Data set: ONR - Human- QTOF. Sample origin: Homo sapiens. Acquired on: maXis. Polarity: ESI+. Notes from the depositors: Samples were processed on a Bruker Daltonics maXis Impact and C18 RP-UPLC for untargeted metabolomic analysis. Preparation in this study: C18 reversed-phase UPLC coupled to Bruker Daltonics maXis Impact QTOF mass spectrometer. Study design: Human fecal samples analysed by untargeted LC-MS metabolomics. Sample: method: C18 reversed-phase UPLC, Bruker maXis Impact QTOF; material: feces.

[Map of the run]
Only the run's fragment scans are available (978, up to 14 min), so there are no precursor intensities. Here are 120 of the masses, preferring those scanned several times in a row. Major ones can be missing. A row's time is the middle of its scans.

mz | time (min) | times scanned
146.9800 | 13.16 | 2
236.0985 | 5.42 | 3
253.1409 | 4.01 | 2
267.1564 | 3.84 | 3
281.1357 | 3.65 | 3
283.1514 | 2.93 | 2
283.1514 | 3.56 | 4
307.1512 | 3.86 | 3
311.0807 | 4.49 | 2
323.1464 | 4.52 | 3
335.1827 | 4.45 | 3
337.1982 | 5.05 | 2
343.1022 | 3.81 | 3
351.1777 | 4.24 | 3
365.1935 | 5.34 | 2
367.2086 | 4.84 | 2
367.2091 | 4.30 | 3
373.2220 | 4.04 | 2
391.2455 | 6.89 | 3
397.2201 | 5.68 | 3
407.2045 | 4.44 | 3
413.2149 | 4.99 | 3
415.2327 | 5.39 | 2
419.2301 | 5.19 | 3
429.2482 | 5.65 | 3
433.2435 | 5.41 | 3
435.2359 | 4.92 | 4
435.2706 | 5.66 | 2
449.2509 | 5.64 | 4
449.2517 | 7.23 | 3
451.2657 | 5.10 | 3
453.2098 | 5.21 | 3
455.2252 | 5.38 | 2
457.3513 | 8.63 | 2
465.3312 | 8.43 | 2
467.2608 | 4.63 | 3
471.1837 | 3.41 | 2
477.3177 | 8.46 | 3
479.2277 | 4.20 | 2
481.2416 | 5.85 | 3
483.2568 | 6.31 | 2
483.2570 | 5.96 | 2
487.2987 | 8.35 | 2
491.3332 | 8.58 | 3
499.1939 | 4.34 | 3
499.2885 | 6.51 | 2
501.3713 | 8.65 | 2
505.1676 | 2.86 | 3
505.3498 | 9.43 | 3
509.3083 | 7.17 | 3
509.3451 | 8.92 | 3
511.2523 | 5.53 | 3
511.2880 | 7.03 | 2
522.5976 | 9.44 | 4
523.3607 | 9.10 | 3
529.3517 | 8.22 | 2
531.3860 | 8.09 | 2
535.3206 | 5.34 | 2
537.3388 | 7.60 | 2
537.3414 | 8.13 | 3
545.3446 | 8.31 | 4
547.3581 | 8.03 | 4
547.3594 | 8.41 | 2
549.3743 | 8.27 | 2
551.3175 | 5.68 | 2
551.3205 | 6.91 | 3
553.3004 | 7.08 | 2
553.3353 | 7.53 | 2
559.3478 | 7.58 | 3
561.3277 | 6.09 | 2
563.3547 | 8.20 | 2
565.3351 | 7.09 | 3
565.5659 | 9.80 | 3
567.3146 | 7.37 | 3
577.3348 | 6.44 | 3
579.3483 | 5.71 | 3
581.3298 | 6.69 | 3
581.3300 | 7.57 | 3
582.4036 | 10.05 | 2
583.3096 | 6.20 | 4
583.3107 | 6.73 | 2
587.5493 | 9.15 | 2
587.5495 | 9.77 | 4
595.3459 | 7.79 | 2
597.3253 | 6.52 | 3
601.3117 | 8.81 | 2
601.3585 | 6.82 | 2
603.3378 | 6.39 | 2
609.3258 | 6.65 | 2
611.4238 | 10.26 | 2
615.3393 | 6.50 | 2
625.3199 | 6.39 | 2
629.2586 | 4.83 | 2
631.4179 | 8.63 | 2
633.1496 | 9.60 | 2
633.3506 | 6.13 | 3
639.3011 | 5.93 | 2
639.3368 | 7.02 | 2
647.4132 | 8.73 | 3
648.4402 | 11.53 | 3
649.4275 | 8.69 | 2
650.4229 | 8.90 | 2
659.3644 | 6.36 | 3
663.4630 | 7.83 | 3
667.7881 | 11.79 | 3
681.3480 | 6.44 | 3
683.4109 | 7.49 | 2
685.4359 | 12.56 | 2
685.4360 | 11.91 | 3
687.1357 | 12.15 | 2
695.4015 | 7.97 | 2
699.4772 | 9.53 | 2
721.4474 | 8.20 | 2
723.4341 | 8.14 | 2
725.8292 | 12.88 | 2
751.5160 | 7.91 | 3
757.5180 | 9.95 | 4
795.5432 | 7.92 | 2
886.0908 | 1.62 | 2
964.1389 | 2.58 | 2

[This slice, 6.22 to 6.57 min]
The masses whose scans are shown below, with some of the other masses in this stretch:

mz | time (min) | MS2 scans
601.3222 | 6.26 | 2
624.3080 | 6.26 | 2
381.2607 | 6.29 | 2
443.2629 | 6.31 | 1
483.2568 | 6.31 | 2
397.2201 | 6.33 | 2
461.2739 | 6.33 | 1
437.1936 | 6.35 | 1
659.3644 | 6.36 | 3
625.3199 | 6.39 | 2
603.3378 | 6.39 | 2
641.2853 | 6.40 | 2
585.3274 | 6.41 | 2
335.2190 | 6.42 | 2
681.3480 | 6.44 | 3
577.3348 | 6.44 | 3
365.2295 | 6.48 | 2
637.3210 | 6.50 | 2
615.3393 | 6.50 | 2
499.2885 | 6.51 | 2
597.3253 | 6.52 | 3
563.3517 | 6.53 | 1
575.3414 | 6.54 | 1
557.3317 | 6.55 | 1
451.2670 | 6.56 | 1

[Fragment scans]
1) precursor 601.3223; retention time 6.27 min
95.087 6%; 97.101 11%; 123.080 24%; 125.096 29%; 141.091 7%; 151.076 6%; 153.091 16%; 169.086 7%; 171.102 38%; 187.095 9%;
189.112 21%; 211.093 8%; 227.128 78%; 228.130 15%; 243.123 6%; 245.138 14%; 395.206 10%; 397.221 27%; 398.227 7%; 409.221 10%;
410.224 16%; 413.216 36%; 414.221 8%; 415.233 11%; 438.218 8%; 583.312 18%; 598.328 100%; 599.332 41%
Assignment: Likely formula C30H48O12 ([M+H]+, ion C30H49O12+). This scan alone may not settle the call.
Peaks: 97.101 C7H13+ | 123.080 C8H11O+ | 141.091 C8H13O2+ | 151.076 C9H11O2+ | 153.091 C9H13O2+ | 169.086 C9H13O3+ | 171.102 C9H15O3+ | 187.095 C9H15O4+ | 189.112 C9H17O4+ | 227.128 C12H19O4+ | 243.123 C12H19O5+ | 245.138 C12H21O5+ | 395.206 C21H31O7+ | 397.221 C21H33O7+ | 409.221 C22H33O7+ | 413.216 C21H33O8+ | 415.233 C21H35O8+ | 583.312 C30H47O11+ (loss of H2O)

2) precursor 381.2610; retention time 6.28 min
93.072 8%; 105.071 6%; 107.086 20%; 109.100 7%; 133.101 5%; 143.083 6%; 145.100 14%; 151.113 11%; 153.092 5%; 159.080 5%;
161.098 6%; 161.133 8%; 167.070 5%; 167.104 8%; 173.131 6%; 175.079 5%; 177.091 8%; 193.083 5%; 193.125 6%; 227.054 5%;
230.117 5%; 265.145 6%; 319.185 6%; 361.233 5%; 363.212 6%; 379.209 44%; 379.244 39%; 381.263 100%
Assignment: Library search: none. No formula scored well. Fragments with one fitting formula: 161.133 C12H17+, 133.101 C10H13+, 107.086 C8H11+.

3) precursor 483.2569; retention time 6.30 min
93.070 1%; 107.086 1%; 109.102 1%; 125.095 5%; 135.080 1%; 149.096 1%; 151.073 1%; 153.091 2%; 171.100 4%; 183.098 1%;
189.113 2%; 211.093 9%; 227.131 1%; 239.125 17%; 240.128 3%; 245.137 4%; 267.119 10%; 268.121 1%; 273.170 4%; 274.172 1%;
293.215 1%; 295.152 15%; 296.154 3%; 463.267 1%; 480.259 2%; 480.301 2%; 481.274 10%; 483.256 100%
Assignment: Likely formula C23H40O9 ([M+Na]+, ion C23H40NaO9+). Class: Glycerolipids.
Peaks: 93.070 C7H9+ | 107.086 C8H11+ | 109.102 C8H13+ | 135.080 C9H11O+ | 149.096 C10H13O+ | 151.073 C7H12NaO2+ | 153.091 C9H13O2+ | 183.098 C8H16NaO3+ | 189.113 C9H17O4+ | 211.093 C9H16NaO4+ | 239.125 C11H20NaO4+ | 267.119 C12H20NaO5+ | 273.170 C14H25O5+ | 483.256 C23H40NaO9+ (precursor)

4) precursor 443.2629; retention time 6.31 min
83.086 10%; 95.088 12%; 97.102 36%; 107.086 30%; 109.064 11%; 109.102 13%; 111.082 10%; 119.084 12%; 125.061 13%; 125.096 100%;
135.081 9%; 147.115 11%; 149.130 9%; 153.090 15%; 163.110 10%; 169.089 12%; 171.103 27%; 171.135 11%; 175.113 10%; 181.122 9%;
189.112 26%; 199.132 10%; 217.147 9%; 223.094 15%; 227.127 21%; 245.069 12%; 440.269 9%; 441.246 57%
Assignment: Elutes with scan 3, and the two masses fit one molecule, C23H40O9, as [M+Na]+ there and [M+H-H2O]+ here. So this ion is probably C23H39O8+.
Peaks: 83.086 C6H11+ | 97.102 C7H13+ | 107.086 C8H11+ | 109.064 C7H9O+ | 109.102 C8H13+ | 135.081 C9H11O+ | 153.090 C9H13O2+ | 163.110 C11H15O+ | 171.103 C9H15O3+ | 175.113 C12H15O+ | 181.122 C11H17O2+ | 189.112 C9H17O4+ | 199.132 C11H19O3+ | 227.127 C12H19O4+

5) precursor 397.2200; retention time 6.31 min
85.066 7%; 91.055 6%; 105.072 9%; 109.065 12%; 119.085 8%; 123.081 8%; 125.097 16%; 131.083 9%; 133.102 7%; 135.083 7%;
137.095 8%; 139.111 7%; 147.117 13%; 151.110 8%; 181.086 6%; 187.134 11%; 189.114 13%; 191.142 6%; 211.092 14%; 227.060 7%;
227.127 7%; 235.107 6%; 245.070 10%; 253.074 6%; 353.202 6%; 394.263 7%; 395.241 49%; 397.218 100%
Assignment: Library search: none. No formula scored well. Fragments with one fitting formula: 147.117 C11H15+, 133.102 C10H13+, 123.081 C8H11O+, 119.085 C9H11+, 91.055 C7H7+, 85.066 C5H9O+.

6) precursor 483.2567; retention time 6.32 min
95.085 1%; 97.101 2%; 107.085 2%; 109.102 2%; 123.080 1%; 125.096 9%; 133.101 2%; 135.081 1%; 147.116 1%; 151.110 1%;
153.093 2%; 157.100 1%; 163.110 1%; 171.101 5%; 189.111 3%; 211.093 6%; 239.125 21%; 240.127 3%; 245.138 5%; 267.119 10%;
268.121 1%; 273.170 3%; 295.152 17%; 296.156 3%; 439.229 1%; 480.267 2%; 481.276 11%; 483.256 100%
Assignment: Likely formula C23H40O9 ([M+Na]+, ion C23H40NaO9+).
Peaks: 95.085 C7H11+ | 97.101 C7H13+ | 107.085 C8H11+ | 109.102 C8H13+ | 123.080 C8H11O+ | 133.101 C10H13+ | 135.081 C9H11O+ | 147.116 C11H15+ | 151.110 C8H16NaO+ | 157.100 C12H13+ | 163.110 C9H16NaO+ | 171.101 C9H15O3+ | 189.111 C9H17O4+ | 211.093 C9H16NaO4+ | 239.125 C11H20NaO4+ | 245.138 C12H21O5+ | 267.119 C12H20NaO5+ | 273.170 C14H25O5+ | 439.229 C21H36NaO8+ (loss of C2H4O) | 483.256 C23H40NaO9+ (precursor)

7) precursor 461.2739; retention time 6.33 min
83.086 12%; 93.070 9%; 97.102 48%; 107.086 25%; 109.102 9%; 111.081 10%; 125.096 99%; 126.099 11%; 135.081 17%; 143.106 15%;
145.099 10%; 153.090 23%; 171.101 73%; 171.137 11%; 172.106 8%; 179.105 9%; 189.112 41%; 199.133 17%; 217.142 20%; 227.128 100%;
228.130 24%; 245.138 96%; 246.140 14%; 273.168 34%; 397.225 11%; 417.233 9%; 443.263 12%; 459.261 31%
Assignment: Comes out with scan 3, and the two masses fit one molecule, C23H40O9, as [M+Na]+ there and [M+H]+ here. That would make the ion C23H41O9+.
Peaks: 83.086 C6H11+ | 93.070 C7H9+ | 97.102 C7H13+ | 107.086 C8H11+ | 109.102 C8H13+ | 111.081 C7H11O+ | 135.081 C9H11O+ | 143.106 C8H15O2+ | 153.090 C9H13O2+ | 171.101 C9H15O3+ | 171.137 C10H19O2+ | 189.112 C9H17O4+ | 199.133 C11H19O3+ | 217.142 C11H21O4+ | 227.128 C12H19O4+ | 245.138 C12H21O5+ | 273.168 C14H25O5+ | 397.225 C21H33O7+ | 443.263 C23H39O8+ (loss of H2O)

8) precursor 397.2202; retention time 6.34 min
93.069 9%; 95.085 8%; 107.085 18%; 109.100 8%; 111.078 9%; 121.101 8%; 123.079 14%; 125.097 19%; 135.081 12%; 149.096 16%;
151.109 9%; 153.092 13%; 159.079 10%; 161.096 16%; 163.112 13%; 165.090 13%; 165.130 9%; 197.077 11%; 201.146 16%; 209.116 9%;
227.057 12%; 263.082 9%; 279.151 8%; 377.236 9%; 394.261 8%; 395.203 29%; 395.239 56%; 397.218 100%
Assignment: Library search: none. No formula scored well. Fragments with one fitting formula: 135.081 C9H11O+, 121.101 C9H13+, 95.085 C7H11+.

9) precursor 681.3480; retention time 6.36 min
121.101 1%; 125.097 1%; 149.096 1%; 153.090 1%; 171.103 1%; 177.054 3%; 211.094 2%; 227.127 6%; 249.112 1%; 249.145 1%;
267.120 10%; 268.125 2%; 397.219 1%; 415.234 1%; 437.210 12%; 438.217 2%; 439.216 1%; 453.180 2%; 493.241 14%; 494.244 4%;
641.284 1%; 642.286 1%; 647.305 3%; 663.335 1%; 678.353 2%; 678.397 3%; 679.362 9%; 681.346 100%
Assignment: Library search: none. No formula scored well. Fragments with one fitting formula: 121.101 C9H13+.

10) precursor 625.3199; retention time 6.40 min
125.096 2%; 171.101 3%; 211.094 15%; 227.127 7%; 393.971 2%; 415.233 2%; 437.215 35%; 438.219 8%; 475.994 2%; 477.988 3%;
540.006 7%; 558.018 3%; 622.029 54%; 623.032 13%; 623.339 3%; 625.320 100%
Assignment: Composition C30H50NaO12+; not identified further.

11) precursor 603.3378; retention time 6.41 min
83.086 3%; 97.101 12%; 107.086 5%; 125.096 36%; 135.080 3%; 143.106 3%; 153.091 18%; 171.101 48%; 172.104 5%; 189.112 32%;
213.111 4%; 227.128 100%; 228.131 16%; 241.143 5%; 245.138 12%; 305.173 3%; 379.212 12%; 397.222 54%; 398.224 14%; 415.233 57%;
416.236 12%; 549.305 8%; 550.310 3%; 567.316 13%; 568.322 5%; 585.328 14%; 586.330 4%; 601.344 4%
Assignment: Best ion formula, uncertain: C30H51O12+.
Peaks: 97.101 C7H13+ | 107.086 C8H11+ | 153.091 C9H13O2+ | 171.101 C9H15O3+ | 189.112 C9H17O4+ | 213.111 C11H17O4+ | 227.128 C12H19O4+ | 241.143 C13H21O4+ | 245.138 C12H21O5+ | 379.212 C21H31O6+ | 397.222 C21H33O7+ | 415.233 C21H35O8+ | 549.305 C30H45O9+ (loss of 3 H2O) | 567.316 C30H47O10+ (loss of 2 H2O) | 585.328 C30H49O11+ (loss of H2O)

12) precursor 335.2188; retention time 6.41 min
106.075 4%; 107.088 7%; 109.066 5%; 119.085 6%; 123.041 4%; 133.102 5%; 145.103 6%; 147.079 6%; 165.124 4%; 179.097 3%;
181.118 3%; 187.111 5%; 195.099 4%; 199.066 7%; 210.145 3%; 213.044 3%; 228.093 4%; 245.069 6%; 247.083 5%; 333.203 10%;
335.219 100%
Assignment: Composition C18H32NaO4+; not identified further. This scan alone may not settle the call.

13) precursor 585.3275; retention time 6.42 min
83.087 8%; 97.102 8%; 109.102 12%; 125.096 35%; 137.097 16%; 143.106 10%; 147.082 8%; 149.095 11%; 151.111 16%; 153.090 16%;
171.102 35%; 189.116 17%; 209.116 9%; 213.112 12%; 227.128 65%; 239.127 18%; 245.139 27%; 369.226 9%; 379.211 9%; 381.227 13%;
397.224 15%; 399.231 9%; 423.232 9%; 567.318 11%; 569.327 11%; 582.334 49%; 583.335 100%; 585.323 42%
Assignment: Composition C30H49O11+; not identified further. This ion alone may not settle the call.
Peaks: 97.102 C7H13+ | 109.102 C8H13+ | 137.097 C9H13O+ | 143.106 C8H15O2+ | 149.095 C10H13O+ | 151.111 C10H15O+ | 153.090 C9H13O2+ | 171.102 C9H15O3+ | 209.116 C12H17O3+ | 213.112 C11H17O4+ | 227.128 C12H19O4+ | 239.127 C13H19O4+ | 245.139 C12H21O5+ | 369.226 C20H33O6+ | 379.211 C21H31O6+ | 381.227 C21H33O6+ | 397.224 C21H33O7+ | 567.318 C30H47O10+ (loss of H2O) | 585.323 C30H49O11+ (precursor)

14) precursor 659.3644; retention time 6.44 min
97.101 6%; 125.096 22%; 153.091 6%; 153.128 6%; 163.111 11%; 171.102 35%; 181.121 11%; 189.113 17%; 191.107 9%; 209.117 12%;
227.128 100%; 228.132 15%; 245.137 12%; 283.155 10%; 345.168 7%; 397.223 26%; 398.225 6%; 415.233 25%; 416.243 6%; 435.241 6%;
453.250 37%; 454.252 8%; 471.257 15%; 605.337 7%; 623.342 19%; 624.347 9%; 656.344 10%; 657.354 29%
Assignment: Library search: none. No formula scored well. Neutral losses: 2 H2O to 623.342. Fragments with one fitting formula: 97.101 C7H13+.

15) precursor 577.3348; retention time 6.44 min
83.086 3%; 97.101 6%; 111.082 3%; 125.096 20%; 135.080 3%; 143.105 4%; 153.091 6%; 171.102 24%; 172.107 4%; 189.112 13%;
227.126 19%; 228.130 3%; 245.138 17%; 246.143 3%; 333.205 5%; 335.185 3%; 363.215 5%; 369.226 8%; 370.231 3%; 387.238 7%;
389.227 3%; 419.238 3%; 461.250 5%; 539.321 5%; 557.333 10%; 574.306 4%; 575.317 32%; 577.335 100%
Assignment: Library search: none. No formula scored well. Fragments with one fitting formula: 111.082 C7H11O+, 97.101 C7H13+, 83.086 C6H11+.

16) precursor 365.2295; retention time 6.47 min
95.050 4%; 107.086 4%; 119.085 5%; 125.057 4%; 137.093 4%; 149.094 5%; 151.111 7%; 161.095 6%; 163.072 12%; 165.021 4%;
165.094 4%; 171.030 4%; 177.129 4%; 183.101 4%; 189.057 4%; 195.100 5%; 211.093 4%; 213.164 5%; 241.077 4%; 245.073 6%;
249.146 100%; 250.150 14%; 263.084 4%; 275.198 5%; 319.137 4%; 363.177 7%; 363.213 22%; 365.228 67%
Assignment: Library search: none. Formula candidates: C19H34NaO5+, score 0.11.

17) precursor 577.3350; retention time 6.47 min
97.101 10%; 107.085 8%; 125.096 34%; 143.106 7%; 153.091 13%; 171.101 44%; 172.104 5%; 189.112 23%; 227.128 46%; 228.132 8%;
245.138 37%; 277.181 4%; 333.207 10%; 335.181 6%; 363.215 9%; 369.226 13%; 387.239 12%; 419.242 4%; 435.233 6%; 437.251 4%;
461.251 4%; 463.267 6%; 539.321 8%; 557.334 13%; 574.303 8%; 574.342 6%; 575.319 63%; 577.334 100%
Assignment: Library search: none. Formula candidates: C32H49O9+, score 0.66. If C32H49O9+: peaks explained: 539.321 C29H47O9+, 463.267 C26H39O7+, 461.251 C26H37O7+, 437.251 C24H37O7+, 419.242 C24H35O6+, 387.239 C20H35O7+, 369.226 C20H33O6+, 363.215 C21H31O5+, 333.207 C20H29O4+, 277.181 C17H25O3+, 245.138 C12H21O5+, 227.128 C12H19O4+, 189.112 C9H17O4+, 171.101 C9H15O3+, 153.091 C9H13O2+, 143.106 C8H15O2+, 107.085 C8H11+, 97.101 C7H13+.

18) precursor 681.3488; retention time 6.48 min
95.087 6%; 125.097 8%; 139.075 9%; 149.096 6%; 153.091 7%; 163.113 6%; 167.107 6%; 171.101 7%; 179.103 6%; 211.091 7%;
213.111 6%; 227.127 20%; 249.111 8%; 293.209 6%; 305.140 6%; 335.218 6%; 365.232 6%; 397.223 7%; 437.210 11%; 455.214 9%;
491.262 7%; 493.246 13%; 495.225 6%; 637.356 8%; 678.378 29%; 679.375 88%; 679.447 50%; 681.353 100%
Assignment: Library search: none. No formula scored well. Fragments with one fitting formula: 163.113 C11H15O+, 95.087 C7H11+.

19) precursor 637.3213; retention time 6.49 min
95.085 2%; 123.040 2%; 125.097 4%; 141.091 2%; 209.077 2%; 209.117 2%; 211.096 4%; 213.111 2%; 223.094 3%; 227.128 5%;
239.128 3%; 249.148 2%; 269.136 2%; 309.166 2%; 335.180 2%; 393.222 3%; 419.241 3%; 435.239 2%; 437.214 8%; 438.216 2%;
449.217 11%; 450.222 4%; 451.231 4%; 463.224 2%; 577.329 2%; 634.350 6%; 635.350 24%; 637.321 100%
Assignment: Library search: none. No formula scored well.

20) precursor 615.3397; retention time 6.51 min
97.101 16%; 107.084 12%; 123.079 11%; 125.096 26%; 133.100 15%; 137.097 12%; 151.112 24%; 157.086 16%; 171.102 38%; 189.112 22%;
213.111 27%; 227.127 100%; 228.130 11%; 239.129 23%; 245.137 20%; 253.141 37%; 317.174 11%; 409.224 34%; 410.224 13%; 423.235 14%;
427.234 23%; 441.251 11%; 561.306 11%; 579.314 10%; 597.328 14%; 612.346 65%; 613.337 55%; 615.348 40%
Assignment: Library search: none. No formula scored well. Neutral losses: H2O to 597.328, 3 H2O to 561.306. Fragments with one fitting formula: 137.097 C9H13O+, 97.101 C7H13+.

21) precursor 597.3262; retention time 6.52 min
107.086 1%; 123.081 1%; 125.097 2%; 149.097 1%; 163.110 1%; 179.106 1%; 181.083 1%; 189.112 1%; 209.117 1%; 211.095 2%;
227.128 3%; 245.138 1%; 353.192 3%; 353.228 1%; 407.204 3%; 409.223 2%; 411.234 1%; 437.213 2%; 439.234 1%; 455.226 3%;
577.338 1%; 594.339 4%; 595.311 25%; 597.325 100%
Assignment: Best ion formula, uncertain: C29H50NaO11+. This ion alone may not settle the call.

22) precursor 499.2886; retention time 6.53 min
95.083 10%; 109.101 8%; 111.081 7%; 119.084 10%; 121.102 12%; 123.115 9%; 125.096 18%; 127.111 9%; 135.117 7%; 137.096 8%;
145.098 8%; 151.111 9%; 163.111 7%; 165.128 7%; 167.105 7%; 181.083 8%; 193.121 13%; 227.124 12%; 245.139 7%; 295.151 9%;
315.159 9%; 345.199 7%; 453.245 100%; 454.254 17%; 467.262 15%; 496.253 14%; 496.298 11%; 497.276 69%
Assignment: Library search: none. No formula scored well. Neutral losses: CH4O to 467.262, C2H6O to 453.245. Fragments with one fitting formula: 165.128 C11H17O+, 135.117 C10H15+, 121.102 C9H13+, 109.101 C8H13+.

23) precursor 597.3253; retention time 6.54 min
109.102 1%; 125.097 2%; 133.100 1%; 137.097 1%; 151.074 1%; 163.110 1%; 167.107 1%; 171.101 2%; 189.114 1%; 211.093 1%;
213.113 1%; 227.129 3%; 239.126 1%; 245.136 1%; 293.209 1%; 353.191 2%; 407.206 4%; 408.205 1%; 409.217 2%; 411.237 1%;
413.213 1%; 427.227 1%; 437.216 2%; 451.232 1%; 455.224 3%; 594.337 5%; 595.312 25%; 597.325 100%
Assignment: Best ion formula, uncertain: C29H50NaO11+. This ion alone may not settle the call.

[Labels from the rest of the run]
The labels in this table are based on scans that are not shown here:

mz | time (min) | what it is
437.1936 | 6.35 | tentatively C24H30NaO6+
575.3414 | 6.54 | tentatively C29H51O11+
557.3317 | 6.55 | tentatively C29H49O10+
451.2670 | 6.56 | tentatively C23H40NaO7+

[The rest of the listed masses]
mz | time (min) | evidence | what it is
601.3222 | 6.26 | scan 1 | probably C30H48O12 [M+H]+
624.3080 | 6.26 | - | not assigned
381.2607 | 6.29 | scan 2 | not assigned
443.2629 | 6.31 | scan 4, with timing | probably [M+H-H2O]+ of the molecule that gives 461.2739 (C23H40O9)
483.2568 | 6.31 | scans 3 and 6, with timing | probably [M+Na]+ of the molecule that gives 461.2739 (C23H40O9)
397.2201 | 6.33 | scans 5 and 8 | not assigned
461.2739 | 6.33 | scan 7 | probably C23H40O9 [M+H]+
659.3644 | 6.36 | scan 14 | not assigned
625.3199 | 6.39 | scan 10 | probably C30H50NaO12+
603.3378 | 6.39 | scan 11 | tentatively C30H51O12+
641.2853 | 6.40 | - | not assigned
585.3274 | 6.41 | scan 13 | probably C30H49O11+
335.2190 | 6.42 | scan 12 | probably C18H32NaO4+
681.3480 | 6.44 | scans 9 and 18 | not assigned
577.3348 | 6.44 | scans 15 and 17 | not assigned
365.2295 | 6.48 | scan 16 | not assigned
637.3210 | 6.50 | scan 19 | not assigned
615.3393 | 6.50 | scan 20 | not assigned
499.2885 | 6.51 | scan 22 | not assigned
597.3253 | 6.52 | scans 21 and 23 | tentatively C29H50NaO11+
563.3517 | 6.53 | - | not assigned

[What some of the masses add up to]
- At 6.33 min, 3 masses probably come from one molecule, C23H40O9: 461.2739 [M+H]+, 483.2568 [M+Na]+ and 443.2629 [M+H-H2O]+.